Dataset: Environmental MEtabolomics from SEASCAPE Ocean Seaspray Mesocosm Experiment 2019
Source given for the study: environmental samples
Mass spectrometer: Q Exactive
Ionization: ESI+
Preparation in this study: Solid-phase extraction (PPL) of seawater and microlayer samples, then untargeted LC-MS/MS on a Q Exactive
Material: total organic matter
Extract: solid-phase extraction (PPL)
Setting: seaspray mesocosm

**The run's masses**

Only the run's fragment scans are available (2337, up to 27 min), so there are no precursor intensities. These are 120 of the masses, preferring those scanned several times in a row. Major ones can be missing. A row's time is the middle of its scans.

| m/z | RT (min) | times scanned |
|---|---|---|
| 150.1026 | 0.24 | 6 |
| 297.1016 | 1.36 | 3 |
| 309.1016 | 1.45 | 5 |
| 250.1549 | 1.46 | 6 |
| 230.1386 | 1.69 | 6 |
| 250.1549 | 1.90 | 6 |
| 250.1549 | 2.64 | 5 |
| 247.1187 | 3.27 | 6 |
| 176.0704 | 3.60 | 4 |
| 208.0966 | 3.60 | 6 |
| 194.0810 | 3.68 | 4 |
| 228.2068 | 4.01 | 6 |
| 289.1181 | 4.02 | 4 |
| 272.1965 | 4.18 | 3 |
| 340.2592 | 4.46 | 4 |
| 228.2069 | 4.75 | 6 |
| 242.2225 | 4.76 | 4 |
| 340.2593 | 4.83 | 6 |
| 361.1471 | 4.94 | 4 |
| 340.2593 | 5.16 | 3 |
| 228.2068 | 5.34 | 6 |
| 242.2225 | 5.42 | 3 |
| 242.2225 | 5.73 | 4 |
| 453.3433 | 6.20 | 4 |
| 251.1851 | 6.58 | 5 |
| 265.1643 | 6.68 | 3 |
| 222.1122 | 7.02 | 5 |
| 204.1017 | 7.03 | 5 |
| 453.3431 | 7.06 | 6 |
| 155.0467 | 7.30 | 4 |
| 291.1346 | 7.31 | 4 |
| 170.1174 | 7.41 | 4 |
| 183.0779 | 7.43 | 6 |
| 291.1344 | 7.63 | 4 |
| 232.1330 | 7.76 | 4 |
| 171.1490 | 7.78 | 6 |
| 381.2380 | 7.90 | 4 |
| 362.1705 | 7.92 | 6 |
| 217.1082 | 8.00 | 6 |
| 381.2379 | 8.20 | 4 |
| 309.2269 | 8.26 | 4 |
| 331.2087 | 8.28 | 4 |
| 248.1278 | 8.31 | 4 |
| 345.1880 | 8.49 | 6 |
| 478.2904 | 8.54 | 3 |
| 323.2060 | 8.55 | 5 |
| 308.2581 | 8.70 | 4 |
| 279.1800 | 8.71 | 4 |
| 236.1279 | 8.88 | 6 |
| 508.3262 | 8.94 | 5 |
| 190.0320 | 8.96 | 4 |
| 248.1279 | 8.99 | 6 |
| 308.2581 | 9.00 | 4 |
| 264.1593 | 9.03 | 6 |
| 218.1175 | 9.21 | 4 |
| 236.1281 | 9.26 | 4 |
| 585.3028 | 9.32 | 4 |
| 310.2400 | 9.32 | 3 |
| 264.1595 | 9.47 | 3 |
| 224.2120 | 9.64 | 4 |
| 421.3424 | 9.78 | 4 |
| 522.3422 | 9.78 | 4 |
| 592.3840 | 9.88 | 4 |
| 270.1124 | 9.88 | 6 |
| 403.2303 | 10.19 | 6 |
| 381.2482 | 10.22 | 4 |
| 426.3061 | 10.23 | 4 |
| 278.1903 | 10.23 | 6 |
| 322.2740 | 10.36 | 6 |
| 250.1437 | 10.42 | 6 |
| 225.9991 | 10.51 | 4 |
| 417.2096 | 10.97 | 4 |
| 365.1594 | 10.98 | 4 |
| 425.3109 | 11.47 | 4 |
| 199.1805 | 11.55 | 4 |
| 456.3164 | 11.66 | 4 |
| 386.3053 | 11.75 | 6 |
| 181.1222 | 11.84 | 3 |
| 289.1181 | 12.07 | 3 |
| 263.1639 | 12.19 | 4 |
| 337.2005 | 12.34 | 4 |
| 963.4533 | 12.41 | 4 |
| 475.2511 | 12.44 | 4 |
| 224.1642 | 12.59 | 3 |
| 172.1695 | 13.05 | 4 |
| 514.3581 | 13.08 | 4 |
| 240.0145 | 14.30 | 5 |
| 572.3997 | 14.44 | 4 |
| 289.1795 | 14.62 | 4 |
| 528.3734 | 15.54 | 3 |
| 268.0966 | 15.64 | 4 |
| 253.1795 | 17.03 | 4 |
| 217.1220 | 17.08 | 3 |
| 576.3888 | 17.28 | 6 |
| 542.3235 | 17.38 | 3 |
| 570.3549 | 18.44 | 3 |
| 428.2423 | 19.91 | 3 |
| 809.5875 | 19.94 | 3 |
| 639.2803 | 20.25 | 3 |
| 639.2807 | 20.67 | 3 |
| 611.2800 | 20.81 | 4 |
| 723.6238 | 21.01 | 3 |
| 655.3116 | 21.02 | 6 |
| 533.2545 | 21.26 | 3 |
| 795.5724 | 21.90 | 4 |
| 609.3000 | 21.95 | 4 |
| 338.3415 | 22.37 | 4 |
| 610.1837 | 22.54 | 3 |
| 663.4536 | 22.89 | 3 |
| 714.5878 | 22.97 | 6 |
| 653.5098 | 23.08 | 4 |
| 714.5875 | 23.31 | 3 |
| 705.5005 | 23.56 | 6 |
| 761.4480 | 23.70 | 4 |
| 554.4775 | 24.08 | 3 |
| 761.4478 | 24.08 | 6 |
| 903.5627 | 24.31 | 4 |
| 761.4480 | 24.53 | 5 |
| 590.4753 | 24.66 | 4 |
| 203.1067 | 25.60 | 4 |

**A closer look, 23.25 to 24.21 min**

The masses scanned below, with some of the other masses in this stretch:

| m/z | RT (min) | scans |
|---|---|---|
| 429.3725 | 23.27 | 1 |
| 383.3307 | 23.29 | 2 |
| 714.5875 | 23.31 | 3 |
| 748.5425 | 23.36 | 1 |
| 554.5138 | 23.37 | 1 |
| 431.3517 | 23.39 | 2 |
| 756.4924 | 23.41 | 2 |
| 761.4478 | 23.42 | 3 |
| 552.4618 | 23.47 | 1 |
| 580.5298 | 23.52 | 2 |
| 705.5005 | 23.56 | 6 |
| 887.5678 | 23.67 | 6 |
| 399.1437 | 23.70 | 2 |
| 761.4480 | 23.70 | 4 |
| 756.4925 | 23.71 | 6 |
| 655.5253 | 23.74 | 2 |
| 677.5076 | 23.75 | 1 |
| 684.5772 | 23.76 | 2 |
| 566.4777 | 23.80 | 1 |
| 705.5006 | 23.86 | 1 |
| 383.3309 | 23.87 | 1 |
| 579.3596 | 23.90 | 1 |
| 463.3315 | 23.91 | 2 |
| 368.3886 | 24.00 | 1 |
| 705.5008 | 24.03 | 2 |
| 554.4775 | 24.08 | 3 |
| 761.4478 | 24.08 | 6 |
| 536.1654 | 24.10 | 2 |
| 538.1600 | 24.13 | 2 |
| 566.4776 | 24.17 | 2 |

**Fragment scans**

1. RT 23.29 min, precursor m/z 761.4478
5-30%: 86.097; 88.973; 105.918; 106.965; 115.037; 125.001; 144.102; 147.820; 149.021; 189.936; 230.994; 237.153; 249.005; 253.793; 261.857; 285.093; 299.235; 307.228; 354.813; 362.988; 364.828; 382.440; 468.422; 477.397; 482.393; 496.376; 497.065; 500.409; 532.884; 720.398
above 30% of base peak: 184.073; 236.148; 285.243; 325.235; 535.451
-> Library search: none. No confident formula. Small ions: 144.102 C7H14NO2+, 86.097 C5H12N+.

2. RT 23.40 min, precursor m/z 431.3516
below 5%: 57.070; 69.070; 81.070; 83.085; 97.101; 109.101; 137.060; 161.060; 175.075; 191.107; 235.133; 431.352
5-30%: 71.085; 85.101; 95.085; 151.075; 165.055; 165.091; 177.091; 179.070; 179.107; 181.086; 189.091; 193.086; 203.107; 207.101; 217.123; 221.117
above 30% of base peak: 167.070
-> Ion formula C28H47O3+; adduct and structure open. Class: Prenol lipids.
Peak assignments:
- 431.352 C28H47O3+ (precursor)
- 235.133 C14H19O3+ (C14H28 lost)
- 221.117 C13H17O3+
- 217.123 C14H17O2+
- 207.101 C12H15O3+
- 203.107 C13H15O2+
- 193.086 C11H13O3+
- 189.091 C12H13O2+
- 181.086 C10H13O3+
- 179.107 C11H15O2+
- 179.070 C10H11O3+
- 177.091 C11H13O2+
- 175.075 C11H11O2+
- 167.070 C9H11O3+
- 165.091 C10H13O2+
- 165.055 C9H9O3+
- 161.060 C10H9O2+
- 151.075 C9H11O2+
- 137.060 C8H9O2+
- 95.085 C7H11+
- 85.101 C6H13+
- 83.085 C6H11+
- 71.085 C5H11+
- 57.070 C4H9+

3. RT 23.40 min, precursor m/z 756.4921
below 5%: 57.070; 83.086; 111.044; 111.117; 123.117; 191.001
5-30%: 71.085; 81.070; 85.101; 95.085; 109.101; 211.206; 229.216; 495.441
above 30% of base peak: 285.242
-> Likely the lipid SQDG 28:0 (C37H70O12S, [M+NH4]+).
Peak assignments:
- 495.441 C31H59O4+
- 285.242 C17H33O3+
- 229.216 C14H29O2+
- 211.206 C14H27O+
- 191.001 C6H7O5S+
- 123.117 C9H15+
- 109.101 C8H13+
- 95.085 C7H11+
- 85.101 C6H13+
- 81.070 C6H9+
- 71.085 C5H11+

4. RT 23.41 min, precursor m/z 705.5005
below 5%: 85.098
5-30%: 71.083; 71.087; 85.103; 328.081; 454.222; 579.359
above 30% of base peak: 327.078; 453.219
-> Ion formula probably C45H70O4P+. Class: Organic phosphoric acids and derivatives.
Peak assignments:
- 579.359 C36H52O4P+ (C9H18 lost)
- 453.219 C27H34O4P+
- 327.078 C18H16O4P+
Possible structures for C45H69O4P [M+H]+ (probability):
- tris(2-nonylphenyl) phosphate, CCCCCCCCCc1ccccc1OP(=O)(Oc1ccccc1CCCCCCCCC)Oc1ccccc1CCCCCCCCC (0.09)
- tris[2-(7-methyloctyl)phenyl] phosphate, CC(C)CCCCCCc1ccccc1OP(=O)(Oc1ccccc1CCCCCCC(C)C)Oc1ccccc1CCCCCCC(C)C (0.07)
- tris(4-nonylphenyl) phosphate, CCCCCCCCCc1ccc(OP(=O)(Oc2ccc(CCCCCCCCC)cc2)Oc2ccc(CCCCCCCCC)cc2)cc1 (0.07)
- CCCCCCC(C)(C)c1ccc(OP(=O)(Oc2ccc(C(C)(C)CCCCCC)cc2)Oc2ccc(C(C)(C)CCCCCC)cc2)cc1 (in silico) (0.04)
- something else (0.73)

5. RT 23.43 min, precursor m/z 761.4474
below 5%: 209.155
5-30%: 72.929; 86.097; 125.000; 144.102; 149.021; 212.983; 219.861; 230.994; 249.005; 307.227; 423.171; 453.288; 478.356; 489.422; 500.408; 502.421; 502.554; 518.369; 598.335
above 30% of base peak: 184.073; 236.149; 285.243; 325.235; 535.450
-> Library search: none. No confident formula. Small ions: 144.102 C7H14NO2+, 86.097 C5H12N+.

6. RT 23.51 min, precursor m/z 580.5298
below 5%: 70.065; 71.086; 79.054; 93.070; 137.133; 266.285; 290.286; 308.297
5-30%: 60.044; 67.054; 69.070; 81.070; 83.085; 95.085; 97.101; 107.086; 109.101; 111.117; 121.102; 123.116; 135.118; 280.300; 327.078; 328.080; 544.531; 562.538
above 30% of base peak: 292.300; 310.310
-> Likely the lipid Cer 36:2;O3 (C36H69NO4, [M+H]+).
Peak assignments:
- 310.310 C20H40NO+
- 292.300 C20H38N+
- 280.300 C19H38N+
- 135.118 C10H15+
- 123.116 C9H15+
- 121.102 C9H13+
- 111.117 C8H15+
- 109.101 C8H13+
- 107.086 C8H11+
- 97.101 C7H13+
- 95.085 C7H11+
- 83.085 C6H11+
- 81.070 C6H9+
- 69.070 C5H9+
- 67.054 C5H7+
- 60.044 C2H6NO+

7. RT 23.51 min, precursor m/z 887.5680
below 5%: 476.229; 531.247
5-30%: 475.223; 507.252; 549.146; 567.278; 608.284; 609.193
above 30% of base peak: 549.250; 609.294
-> Ion formula probably C55H75N4O6+.
Peak assignments:
- 609.294 C37H41N2O6+
- 549.250 C33H33N4O4+
- 507.252 C34H35O4+
- 475.223 C28H31N2O5+
Possible structures for C55H74N4O6 [M+H]+ (probability):
- Bacteriochlorophyll B, CC=C1c2cc3[nH]c4c(c3C)C(=O)C(C(=O)OC)c4c3nc(cc4[nH]c(cc(n2)C1C)c(C(C)=O)c4C)C(C)C3CCC(=O)OCC=C(C)CCCC(C)CCCC(C)CCCC(C)C (0.43)
- C=Cc1c(C)c2cc3nc(c4c5[nH]c(cc6nc(cc1[nH]2)C1(C)OC61CC)c(C)c5C(=O)C4C(=O)OC)C(CCC(=O)OCC=C(C)CCCC(C)CCCC(C)CCCC(C)C)C3C (0.03)
- something else (0.54)

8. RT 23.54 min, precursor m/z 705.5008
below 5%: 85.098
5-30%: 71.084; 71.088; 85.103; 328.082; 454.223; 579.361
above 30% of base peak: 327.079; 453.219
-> Ion formula probably C45H70O4P+. Class: Organic phosphoric acids and derivatives.
Peak assignments:
- 579.361 C36H52O4P+ (C9H18 lost)
- 453.219 C27H34O4P+
- 327.079 C18H16O4P+
Possible structures for C45H69O4P [M+H]+ (probability):
- tris(2-nonylphenyl) phosphate, CCCCCCCCCc1ccccc1OP(=O)(Oc1ccccc1CCCCCCCCC)Oc1ccccc1CCCCCCCCC (0.09)
- tris[2-(7-methyloctyl)phenyl] phosphate, CC(C)CCCCCCc1ccccc1OP(=O)(Oc1ccccc1CCCCCCC(C)C)Oc1ccccc1CCCCCCC(C)C (0.07)
- tris(4-nonylphenyl) phosphate, CCCCCCCCCc1ccc(OP(=O)(Oc2ccc(CCCCCCCCC)cc2)Oc2ccc(CCCCCCCCC)cc2)cc1 (0.07)
- CCCCCCC(C)(C)c1ccc(OP(=O)(Oc2ccc(C(C)(C)CCCCCC)cc2)Oc2ccc(C(C)(C)CCCCCC)cc2)cc1 (in silico) (0.04)
- something else (0.73)

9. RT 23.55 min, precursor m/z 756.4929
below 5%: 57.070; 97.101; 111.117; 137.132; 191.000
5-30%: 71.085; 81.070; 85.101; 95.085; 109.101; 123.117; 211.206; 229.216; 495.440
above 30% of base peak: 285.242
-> Likely the lipid SQDG 28:0 (C37H70O12S, [M+NH4]+).
Peak assignments:
- 495.440 C31H59O4+
- 285.242 C17H33O3+
- 229.216 C14H29O2+
- 211.206 C14H27O+
- 191.000 C6H7O5S+
- 123.117 C9H15+
- 111.117 C8H15+
- 109.101 C8H13+
- 95.085 C7H11+
- 85.101 C6H13+
- 81.070 C6H9+
- 71.085 C5H11+
- 57.070 C4H9+

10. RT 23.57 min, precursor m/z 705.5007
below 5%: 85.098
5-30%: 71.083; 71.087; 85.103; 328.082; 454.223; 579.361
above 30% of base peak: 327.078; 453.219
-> Ion formula probably C45H70O4P+. Class: Organic phosphoric acids and derivatives.
Peak assignments:
- 579.361 C36H52O4P+ (C9H18 lost)
- 453.219 C27H34O4P+
- 327.078 C18H16O4P+
Possible structures for C45H69O4P [M+H]+ (probability):
- tris(2-nonylphenyl) phosphate, CCCCCCCCCc1ccccc1OP(=O)(Oc1ccccc1CCCCCCCCC)Oc1ccccc1CCCCCCCCC (0.09)
- tris[2-(7-methyloctyl)phenyl] phosphate, CC(C)CCCCCCc1ccccc1OP(=O)(Oc1ccccc1CCCCCCC(C)C)Oc1ccccc1CCCCCCC(C)C (0.07)
- tris(4-nonylphenyl) phosphate, CCCCCCCCCc1ccc(OP(=O)(Oc2ccc(CCCCCCCCC)cc2)Oc2ccc(CCCCCCCCC)cc2)cc1 (0.07)
- CCCCCCC(C)(C)c1ccc(OP(=O)(Oc2ccc(C(C)(C)CCCCCC)cc2)Oc2ccc(C(C)(C)CCCCCC)cc2)cc1 (in silico) (0.04)
- something else (0.73)

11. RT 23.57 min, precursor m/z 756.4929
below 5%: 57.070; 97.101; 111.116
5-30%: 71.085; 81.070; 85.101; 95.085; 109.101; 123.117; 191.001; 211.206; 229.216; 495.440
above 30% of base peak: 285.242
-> Likely the lipid SQDG 28:0 (C37H70O12S, [M+NH4]+).
Peak assignments:
- 495.440 C31H59O4+
- 285.242 C17H33O3+
- 229.216 C14H29O2+
- 211.206 C14H27O+
- 191.001 C6H7O5S+
- 123.117 C9H15+
- 109.101 C8H13+
- 95.085 C7H11+
- 85.101 C6H13+
- 81.070 C6H9+
- 71.085 C5H11+

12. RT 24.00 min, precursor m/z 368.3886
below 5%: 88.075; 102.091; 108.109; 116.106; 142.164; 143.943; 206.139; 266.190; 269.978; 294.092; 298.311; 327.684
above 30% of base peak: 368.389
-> Ion C24H50NO+, likely [M+H]+ of C24H49NO; structure open.
Peak assignments:
- 368.389 C24H50NO+ (precursor)
- 298.311 C19H40NO+ (C5H10 lost)
- 116.106 C6H14NO+
- 102.091 C5H12NO+
- 88.075 C4H10NO+
Possible structures for C24H49NO [M+H]+ (probability):
- N-icosylbutanamide, CCCCCCCCCCCCCCCCCCCCNC(=O)CCC (0.16)
- amylamine-C19:0, CCCCCCCCCCCCCCCCCCC(=O)NCCCCC (0.07)
- 4-icosylmorpholine, CCCCCCCCCCCCCCCCCCCCN1CCOCC1 (0.05)
- N-dodecyldodecanamide, CCCCCCCCCCCCNC(=O)CCCCCCCCCCC (0.04)
- something else (0.68)

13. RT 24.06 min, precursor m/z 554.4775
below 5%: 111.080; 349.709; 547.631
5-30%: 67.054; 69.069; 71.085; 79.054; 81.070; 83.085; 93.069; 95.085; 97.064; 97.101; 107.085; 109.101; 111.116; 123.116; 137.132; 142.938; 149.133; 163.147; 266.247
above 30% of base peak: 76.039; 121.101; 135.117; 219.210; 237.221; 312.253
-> Ion formula C33H64NO5+; adduct and structure open. Class: Carboxylic acids and derivatives.
Peak assignments:
- 312.253 C18H34NO3+
- 266.247 C17H32NO+
- 237.221 C16H29O+
- 219.210 C16H27+
- 163.147 C12H19+
- 149.133 C11H17+
- 137.132 C10H17+
- 135.117 C10H15+
- 123.116 C9H15+
- 121.101 C9H13+
- 111.116 C8H15+
- 111.080 C7H11O+
- 109.101 C8H13+
- 107.085 C8H11+
- 97.101 C7H13+
- 97.064 C6H9O+
- 95.085 C7H11+
- 93.069 C7H9+
- 83.085 C6H11+
- 81.070 C6H9+
- 79.054 C6H7+
- 76.039 C2H6NO2+
- 71.085 C5H11+
- 69.069 C5H9+
- 67.054 C5H7+

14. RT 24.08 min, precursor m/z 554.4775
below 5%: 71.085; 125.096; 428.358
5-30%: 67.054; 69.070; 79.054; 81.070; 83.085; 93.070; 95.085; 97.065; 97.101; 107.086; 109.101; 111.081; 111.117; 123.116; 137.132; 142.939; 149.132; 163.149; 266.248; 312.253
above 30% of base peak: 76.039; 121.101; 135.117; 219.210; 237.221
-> Ion formula C33H64NO5+; adduct and structure open. Class: Carboxylic acids and derivatives.
Peak assignments:
- 312.253 C18H34NO3+
- 266.248 C17H32NO+
- 237.221 C16H29O+
- 219.210 C16H27+
- 163.149 C12H19+
- 149.132 C11H17+
- 137.132 C10H17+
- 135.117 C10H15+
- 123.116 C9H15+
- 121.101 C9H13+
- 111.117 C8H15+
- 111.081 C7H11O+
- 109.101 C8H13+
- 107.086 C8H11+
- 97.101 C7H13+
- 97.065 C6H9O+
- 95.085 C7H11+
- 93.070 C7H9+
- 83.085 C6H11+
- 81.070 C6H9+
- 79.054 C6H7+
- 76.039 C2H6NO2+
- 71.085 C5H11+
- 69.070 C5H9+
- 67.054 C5H7+

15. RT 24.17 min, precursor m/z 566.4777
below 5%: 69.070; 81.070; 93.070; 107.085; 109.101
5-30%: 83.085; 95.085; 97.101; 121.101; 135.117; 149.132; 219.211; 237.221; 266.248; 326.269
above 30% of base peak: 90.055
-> Ion formula C34H64NO5+; adduct and structure open. Class: Carboxylic acids and derivatives.
Peak assignments:
- 326.269 C19H36NO3+
- 266.248 C17H32NO+
- 237.221 C16H29O+
- 219.211 C16H27+
- 149.132 C11H17+
- 135.117 C10H15+
- 121.101 C9H13+
- 107.085 C8H11+
- 97.101 C7H13+
- 95.085 C7H11+
- 90.055 C3H8NO2+
- 83.085 C6H11+
- 81.070 C6H9+
- 69.070 C5H9+

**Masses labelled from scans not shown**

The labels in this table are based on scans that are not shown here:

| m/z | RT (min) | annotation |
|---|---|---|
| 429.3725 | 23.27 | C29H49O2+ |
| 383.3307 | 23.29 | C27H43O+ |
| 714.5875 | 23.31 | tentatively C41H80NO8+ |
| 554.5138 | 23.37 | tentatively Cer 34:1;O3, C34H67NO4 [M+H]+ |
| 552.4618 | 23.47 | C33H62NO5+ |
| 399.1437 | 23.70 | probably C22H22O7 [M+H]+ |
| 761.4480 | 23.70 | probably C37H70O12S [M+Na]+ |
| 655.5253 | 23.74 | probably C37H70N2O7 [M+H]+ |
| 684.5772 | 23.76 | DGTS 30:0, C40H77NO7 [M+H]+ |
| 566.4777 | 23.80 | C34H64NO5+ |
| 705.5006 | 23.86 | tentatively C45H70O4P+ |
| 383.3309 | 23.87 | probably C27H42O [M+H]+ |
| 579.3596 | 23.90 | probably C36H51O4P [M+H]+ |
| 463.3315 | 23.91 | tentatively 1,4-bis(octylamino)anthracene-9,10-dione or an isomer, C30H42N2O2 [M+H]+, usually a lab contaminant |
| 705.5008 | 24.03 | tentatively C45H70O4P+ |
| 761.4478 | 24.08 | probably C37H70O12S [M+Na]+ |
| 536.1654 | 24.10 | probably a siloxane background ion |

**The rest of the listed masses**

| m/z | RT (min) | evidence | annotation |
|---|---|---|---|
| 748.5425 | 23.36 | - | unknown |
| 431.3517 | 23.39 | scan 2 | C28H47O3+ |
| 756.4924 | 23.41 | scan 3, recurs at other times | likely SQDG 28:0, C37H70O12S [M+NH4]+ (perhaps background, or a peak's tail) |
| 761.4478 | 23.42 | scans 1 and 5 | unknown |
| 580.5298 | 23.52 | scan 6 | likely Cer 36:2;O3, C36H69NO4 [M+H]+ |
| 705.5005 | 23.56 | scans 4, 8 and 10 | tentatively C45H70O4P+ |
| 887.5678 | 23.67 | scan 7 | tentatively C55H75N4O6+ |
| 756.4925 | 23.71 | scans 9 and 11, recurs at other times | likely SQDG 28:0, C37H70O12S [M+NH4]+ (perhaps background, or a peak's tail) |
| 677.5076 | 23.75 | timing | probably [M+Na]+ of the molecule that gives 655.5253 (C37H70N2O7) |
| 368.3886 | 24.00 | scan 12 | probably C24H49NO [M+H]+ |
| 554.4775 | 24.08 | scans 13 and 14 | C33H64NO5+ |
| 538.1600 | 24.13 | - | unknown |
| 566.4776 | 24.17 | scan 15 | C34H64NO5+ |

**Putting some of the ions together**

- At 23.74 min, 2 masses probably come from one molecule, C37H70N2O7: 655.5253 [M+H]+ and 677.5076 [M+Na]+.